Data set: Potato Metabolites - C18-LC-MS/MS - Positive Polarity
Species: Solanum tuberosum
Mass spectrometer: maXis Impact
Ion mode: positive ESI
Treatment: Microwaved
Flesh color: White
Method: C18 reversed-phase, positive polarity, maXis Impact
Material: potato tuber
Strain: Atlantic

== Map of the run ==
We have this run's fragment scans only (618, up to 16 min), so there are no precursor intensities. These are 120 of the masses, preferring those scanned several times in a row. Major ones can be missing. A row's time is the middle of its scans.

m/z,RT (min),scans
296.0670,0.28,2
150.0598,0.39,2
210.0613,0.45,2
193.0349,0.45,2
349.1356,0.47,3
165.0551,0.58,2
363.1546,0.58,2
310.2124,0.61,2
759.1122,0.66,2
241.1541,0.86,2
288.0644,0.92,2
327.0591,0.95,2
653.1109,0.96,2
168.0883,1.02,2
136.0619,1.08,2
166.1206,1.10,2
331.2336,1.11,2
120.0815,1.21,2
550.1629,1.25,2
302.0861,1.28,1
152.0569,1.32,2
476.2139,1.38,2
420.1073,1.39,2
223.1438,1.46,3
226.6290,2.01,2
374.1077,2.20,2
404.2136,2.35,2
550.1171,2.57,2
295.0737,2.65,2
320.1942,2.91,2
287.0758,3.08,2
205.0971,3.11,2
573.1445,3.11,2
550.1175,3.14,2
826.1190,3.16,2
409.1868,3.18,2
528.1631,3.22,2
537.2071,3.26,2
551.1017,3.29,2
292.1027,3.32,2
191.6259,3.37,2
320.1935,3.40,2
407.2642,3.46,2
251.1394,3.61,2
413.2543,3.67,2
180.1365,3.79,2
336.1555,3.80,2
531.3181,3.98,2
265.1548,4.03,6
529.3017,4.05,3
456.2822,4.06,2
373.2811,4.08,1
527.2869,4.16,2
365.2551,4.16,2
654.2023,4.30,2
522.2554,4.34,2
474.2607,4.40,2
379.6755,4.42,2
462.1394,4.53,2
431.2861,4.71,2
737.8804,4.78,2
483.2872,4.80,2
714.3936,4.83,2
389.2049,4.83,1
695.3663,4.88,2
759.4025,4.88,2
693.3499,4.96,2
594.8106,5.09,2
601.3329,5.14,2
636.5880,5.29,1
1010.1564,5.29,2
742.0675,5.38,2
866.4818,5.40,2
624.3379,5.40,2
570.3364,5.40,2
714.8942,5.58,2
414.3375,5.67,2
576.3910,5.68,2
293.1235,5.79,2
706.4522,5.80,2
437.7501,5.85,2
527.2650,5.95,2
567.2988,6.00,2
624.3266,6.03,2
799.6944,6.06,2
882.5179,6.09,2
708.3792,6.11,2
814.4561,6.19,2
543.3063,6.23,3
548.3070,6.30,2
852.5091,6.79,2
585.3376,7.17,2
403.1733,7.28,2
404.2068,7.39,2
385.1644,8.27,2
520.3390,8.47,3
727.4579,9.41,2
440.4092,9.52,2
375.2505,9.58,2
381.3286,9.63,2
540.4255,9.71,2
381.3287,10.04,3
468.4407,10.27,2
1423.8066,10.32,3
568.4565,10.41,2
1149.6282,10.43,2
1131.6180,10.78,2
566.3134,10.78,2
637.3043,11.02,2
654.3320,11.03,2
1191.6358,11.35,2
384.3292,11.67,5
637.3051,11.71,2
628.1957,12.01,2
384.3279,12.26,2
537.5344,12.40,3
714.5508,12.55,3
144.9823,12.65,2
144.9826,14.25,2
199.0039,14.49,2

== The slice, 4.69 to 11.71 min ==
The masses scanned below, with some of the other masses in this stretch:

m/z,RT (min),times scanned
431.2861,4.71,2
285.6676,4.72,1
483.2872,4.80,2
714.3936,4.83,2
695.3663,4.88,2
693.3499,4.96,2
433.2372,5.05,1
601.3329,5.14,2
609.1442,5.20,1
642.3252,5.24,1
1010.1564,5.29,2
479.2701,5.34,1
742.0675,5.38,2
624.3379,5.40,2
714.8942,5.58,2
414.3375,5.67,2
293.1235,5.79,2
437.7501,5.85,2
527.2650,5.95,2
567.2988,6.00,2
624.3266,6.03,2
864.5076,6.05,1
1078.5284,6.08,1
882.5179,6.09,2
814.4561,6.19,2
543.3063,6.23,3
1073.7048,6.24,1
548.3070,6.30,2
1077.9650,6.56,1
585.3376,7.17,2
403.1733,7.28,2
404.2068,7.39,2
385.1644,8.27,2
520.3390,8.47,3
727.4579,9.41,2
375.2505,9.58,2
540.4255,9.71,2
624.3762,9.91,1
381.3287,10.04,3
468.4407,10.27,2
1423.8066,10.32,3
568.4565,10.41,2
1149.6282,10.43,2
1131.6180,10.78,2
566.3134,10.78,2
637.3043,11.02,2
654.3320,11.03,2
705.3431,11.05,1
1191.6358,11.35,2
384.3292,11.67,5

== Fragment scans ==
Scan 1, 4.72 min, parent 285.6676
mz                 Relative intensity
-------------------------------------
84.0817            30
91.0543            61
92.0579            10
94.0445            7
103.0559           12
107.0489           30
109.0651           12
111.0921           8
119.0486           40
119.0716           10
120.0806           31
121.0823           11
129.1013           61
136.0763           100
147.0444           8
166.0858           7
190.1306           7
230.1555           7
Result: Low-mass fragments fit 84.0817 C5H10N+. Often a marker: 84.0817 (lysine or pipecolate immonium); isomers are possible. No formula scored well. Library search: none.

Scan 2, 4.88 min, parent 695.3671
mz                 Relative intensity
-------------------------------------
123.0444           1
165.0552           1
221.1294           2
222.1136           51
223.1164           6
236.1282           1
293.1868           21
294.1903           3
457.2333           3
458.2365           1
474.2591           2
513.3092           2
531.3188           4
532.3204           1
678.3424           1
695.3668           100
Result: Ion C37H51N4O9+, likely [M+H]+ of C37H50N4O9; structure open. Likely class: Phenols.
Candidates for C37H50N4O9 [M+H]+, with the chance of each:
NCCCN(CCCCN(CCCNC(=O)CCc1ccc(O)c(O)c1)C(=O)CCc1ccc(O)c(O)c1)C(=O)CCc1ccc(O)c(O)c1, p=0.19
O=C(CCc1ccc(O)c(O)c1)NCCCNCCCCN(CCCNC(=O)CCc1ccc(O)c(O)c1)C(=O)CCc1ccc(O)c(O)c1 (in silico), p=0.19
something else, p=0.62

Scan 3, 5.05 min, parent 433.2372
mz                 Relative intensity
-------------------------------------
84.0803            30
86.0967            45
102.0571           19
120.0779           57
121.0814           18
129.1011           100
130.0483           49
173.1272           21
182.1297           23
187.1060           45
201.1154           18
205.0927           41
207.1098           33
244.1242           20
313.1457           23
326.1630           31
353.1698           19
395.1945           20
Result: Low-mass fragments fit 86.0967 C5H12N+, 84.0803 C5H10N+. Often a marker: 86.0967 (leucine or isoleucine immonium), 84.0803 (lysine or pipecolate immonium); isomers are possible. No formula scored well. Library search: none.

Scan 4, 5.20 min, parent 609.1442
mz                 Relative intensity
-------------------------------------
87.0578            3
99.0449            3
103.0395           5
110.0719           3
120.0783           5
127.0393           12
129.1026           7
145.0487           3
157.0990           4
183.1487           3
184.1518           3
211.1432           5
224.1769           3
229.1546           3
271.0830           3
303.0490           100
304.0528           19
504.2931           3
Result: [M+H]+ of C27H28O16; a weak lead is CC(O)(CC(=O)O)CC(=O)OCC1OC(Oc2c(-c3ccc(O)c(O)c3)oc3cc(O)cc(O)c3c2=O)C(O)C(O)C1O or something close to it.
Candidates for C27H28O16 [M+H]+, with the chance of each:
CC(O)(CC(=O)O)CC(=O)OCC1OC(Oc2c(-c3ccc(O)c(O)c3)oc3cc(O)cc(O)c3c2=O)C(O)C(O)C1O, p=0.35
something else, p=0.65

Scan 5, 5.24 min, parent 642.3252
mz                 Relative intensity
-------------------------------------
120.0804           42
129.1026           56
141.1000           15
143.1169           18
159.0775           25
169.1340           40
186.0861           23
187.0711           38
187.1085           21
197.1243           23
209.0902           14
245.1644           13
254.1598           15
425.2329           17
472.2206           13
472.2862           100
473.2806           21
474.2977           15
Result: No formula scored well. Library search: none.

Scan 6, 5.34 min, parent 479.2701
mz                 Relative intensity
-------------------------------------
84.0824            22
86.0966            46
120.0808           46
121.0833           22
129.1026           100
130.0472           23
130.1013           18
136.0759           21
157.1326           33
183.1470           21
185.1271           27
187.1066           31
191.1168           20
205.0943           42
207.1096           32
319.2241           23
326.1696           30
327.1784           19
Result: Low-mass fragments fit 86.0966 C5H12N+. Often a marker: 86.0966 (leucine or isoleucine immonium); isomers are possible. No formula scored well. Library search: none.

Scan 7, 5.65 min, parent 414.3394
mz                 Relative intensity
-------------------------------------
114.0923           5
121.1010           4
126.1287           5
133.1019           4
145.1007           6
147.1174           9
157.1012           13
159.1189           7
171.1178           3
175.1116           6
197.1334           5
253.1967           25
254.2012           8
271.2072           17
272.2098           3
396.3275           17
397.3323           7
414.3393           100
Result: Tentative: Solasodine (C27H43NO2, [M+H]+), CC1CCC2(NC1)OC1CC3C4CC=C5CC(O)CCC5(C)C4CCC3(C)C1C2C, or a close isomer. Class: Lipids and lipid-like molecules > Steroids and steroid derivatives.

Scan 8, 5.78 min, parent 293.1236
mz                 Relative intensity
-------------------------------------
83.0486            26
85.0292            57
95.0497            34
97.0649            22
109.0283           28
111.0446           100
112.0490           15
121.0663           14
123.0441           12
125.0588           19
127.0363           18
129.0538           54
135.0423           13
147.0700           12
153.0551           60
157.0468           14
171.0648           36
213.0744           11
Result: The ion is C12H21O8+.

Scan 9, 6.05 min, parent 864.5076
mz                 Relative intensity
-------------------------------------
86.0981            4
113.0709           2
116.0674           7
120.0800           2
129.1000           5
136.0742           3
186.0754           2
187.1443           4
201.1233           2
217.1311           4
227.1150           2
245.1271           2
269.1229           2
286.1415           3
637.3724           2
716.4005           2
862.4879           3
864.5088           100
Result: Low-mass fragments fit 113.0709 C5H9N2O+. No formula scored well. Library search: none.

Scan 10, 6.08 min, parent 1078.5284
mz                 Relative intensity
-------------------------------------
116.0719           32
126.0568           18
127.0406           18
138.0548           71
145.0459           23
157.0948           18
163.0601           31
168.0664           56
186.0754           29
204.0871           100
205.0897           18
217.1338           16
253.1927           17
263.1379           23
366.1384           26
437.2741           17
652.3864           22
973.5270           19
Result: Low-mass fragments fit 116.0719 C5H10NO2+. No formula scored well. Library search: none.

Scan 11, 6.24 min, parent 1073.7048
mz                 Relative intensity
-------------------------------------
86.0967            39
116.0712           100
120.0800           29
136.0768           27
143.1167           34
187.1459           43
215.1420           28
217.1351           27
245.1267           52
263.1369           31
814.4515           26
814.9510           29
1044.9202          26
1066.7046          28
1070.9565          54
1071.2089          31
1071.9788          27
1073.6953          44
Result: Low-mass fragments fit 136.0768 C8H10NO+, 116.0712 C5H10NO2+, 86.0967 C5H12N+. Often a marker: 136.0768 (tyrosine immonium), 86.0967 (leucine or isoleucine immonium); isomers are possible. No formula scored well. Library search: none.

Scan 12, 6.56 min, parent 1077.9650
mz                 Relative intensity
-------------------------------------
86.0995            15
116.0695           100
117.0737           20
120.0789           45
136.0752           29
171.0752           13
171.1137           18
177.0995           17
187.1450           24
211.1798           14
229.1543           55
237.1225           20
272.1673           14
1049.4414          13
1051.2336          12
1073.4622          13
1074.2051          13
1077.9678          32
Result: Low-mass fragments fit 116.0695 C5H10NO2+. No formula scored well. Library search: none.

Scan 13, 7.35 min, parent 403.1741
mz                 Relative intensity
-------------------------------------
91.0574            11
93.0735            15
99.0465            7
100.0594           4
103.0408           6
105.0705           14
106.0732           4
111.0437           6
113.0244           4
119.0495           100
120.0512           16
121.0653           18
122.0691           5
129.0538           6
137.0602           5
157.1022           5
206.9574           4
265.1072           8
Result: Ion C22H27O7+, likely [M+H]+ of C22H26O7; structure open. Likely class: Benzene and substituted derivatives.
Candidates for C22H26O7 [M+H]+, with the chance of each:
Cc1ccc(C2OC3COC(c4ccc(CO)cc4)OC3C(C(O)CO)O2)cc1 (in silico), p=0.06
Cc1ccc(C2OCC3OC(c4ccc(CO)cc4)OC(C(O)CO)C3O2)cc1 (in silico), p=0.04
Cc1ccc(C(=O)OCC(O)C(O)C(O)C2COC(c3ccc(C)cc3)O2)cc1 (in silico), p=0.04
something else, p=0.86

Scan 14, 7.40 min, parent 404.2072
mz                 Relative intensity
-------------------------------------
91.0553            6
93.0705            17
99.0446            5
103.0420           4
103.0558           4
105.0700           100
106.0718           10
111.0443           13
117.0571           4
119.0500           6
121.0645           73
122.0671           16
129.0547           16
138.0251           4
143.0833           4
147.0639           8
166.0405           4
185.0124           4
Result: Ion C22H30NO6+, likely [M+NH4]+ of C22H26O6; structure open.
Candidates for C22H26O6 [M+NH4]+, with the chance of each:
Cc1ccc(C2OC3COC(c4ccc(C)cc4)OC3C(C(O)CO)O2)cc1, p=0.47
Cc1ccc(C2OCC(C(O)C(O)C3COC(c4ccc(C)cc4)O3)O2)cc1, p=0.09
Cc1ccccc1C1OC2COC(c3ccccc3C)OC2C(C(O)CO)O1, p=0.04
Cc1ccc(C2OCC(C3OC(c4ccc(C)cc4)OC3C(O)CO)O2)cc1, p=0.03
something else, p=0.37

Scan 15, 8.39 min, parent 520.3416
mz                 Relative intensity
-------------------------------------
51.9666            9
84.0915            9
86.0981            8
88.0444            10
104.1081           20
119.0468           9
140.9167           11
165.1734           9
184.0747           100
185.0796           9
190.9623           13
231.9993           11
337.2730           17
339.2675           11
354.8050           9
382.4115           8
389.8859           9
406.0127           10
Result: [M+H]+ of LPC 18:2, C26H50NO7P (rule-based lipid annotation).

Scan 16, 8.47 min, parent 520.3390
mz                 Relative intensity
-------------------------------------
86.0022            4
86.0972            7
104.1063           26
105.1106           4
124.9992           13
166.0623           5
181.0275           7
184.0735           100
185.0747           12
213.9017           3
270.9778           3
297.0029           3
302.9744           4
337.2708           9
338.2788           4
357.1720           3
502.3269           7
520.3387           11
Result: Level 3: LPC 18:2 | C26H50NO7P | [M+H]+.

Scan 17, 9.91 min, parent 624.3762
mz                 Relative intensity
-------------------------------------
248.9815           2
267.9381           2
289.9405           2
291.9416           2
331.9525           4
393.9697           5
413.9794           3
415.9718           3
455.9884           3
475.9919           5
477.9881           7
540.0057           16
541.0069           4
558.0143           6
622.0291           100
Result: Tentative composition C33H54NO10+. The call may need more than this one scan. Much of the strong signal is not assigned to this ion.

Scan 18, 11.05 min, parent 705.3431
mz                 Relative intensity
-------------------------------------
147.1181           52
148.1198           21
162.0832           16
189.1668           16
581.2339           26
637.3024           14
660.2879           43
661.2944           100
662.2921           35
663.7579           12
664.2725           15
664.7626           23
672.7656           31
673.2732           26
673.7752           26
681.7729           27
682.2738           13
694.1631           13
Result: Mass differences fit C2H7N to 660.2879. No formula scored well. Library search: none.

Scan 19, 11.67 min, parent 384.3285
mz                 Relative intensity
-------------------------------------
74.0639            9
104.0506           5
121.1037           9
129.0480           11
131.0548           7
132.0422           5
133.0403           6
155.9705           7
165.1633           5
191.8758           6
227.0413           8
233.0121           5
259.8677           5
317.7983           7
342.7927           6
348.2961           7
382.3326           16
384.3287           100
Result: Low-mass fragments fit 104.0506 C7H6N+. No formula scored well. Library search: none.

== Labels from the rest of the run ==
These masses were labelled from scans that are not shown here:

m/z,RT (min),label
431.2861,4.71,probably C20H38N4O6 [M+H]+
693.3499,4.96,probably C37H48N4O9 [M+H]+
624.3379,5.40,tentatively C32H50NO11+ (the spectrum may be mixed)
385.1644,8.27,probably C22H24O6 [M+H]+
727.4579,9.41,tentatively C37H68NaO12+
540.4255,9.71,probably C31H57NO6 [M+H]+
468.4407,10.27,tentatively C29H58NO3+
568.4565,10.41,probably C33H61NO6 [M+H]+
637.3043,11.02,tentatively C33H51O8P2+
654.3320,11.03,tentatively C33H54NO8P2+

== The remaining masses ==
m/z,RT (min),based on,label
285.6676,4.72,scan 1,no label
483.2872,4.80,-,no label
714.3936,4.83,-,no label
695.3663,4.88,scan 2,probably C37H50N4O9 [M+H]+
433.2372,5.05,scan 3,no label
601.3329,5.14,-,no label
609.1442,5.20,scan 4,"tentatively CC(O)(CC(=O)O)CC(=O)OCC1OC(Oc2c(-c3ccc(O)c(O)c3)oc3cc(O)cc(O)c3c2=O)C(O)C(O)C1O or an isomer, C27H28O16 [M+H]+"
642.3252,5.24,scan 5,no label
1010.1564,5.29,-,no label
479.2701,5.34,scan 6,no label
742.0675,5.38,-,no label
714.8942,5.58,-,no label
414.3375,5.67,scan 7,"tentatively Solasodine or an isomer, C27H43NO2 [M+H]+"
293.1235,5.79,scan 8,C12H21O8+
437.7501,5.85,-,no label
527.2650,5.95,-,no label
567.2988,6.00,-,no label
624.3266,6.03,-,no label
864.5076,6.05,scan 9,no label
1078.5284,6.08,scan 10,no label
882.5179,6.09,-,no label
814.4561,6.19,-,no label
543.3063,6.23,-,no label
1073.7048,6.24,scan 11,no label
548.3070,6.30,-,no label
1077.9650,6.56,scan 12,no label
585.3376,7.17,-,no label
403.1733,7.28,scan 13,probably C22H26O7 [M+H]+
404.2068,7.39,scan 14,probably C22H26O6 [M+NH4]+
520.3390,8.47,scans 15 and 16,"LPC 18:2, C26H50NO7P [M+H]+"
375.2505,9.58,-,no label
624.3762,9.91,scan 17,tentatively C33H54NO10+ (the spectrum may be mixed)
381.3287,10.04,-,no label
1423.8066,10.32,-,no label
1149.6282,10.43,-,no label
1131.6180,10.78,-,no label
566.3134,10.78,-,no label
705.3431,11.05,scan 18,no label
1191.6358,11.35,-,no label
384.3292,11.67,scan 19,no label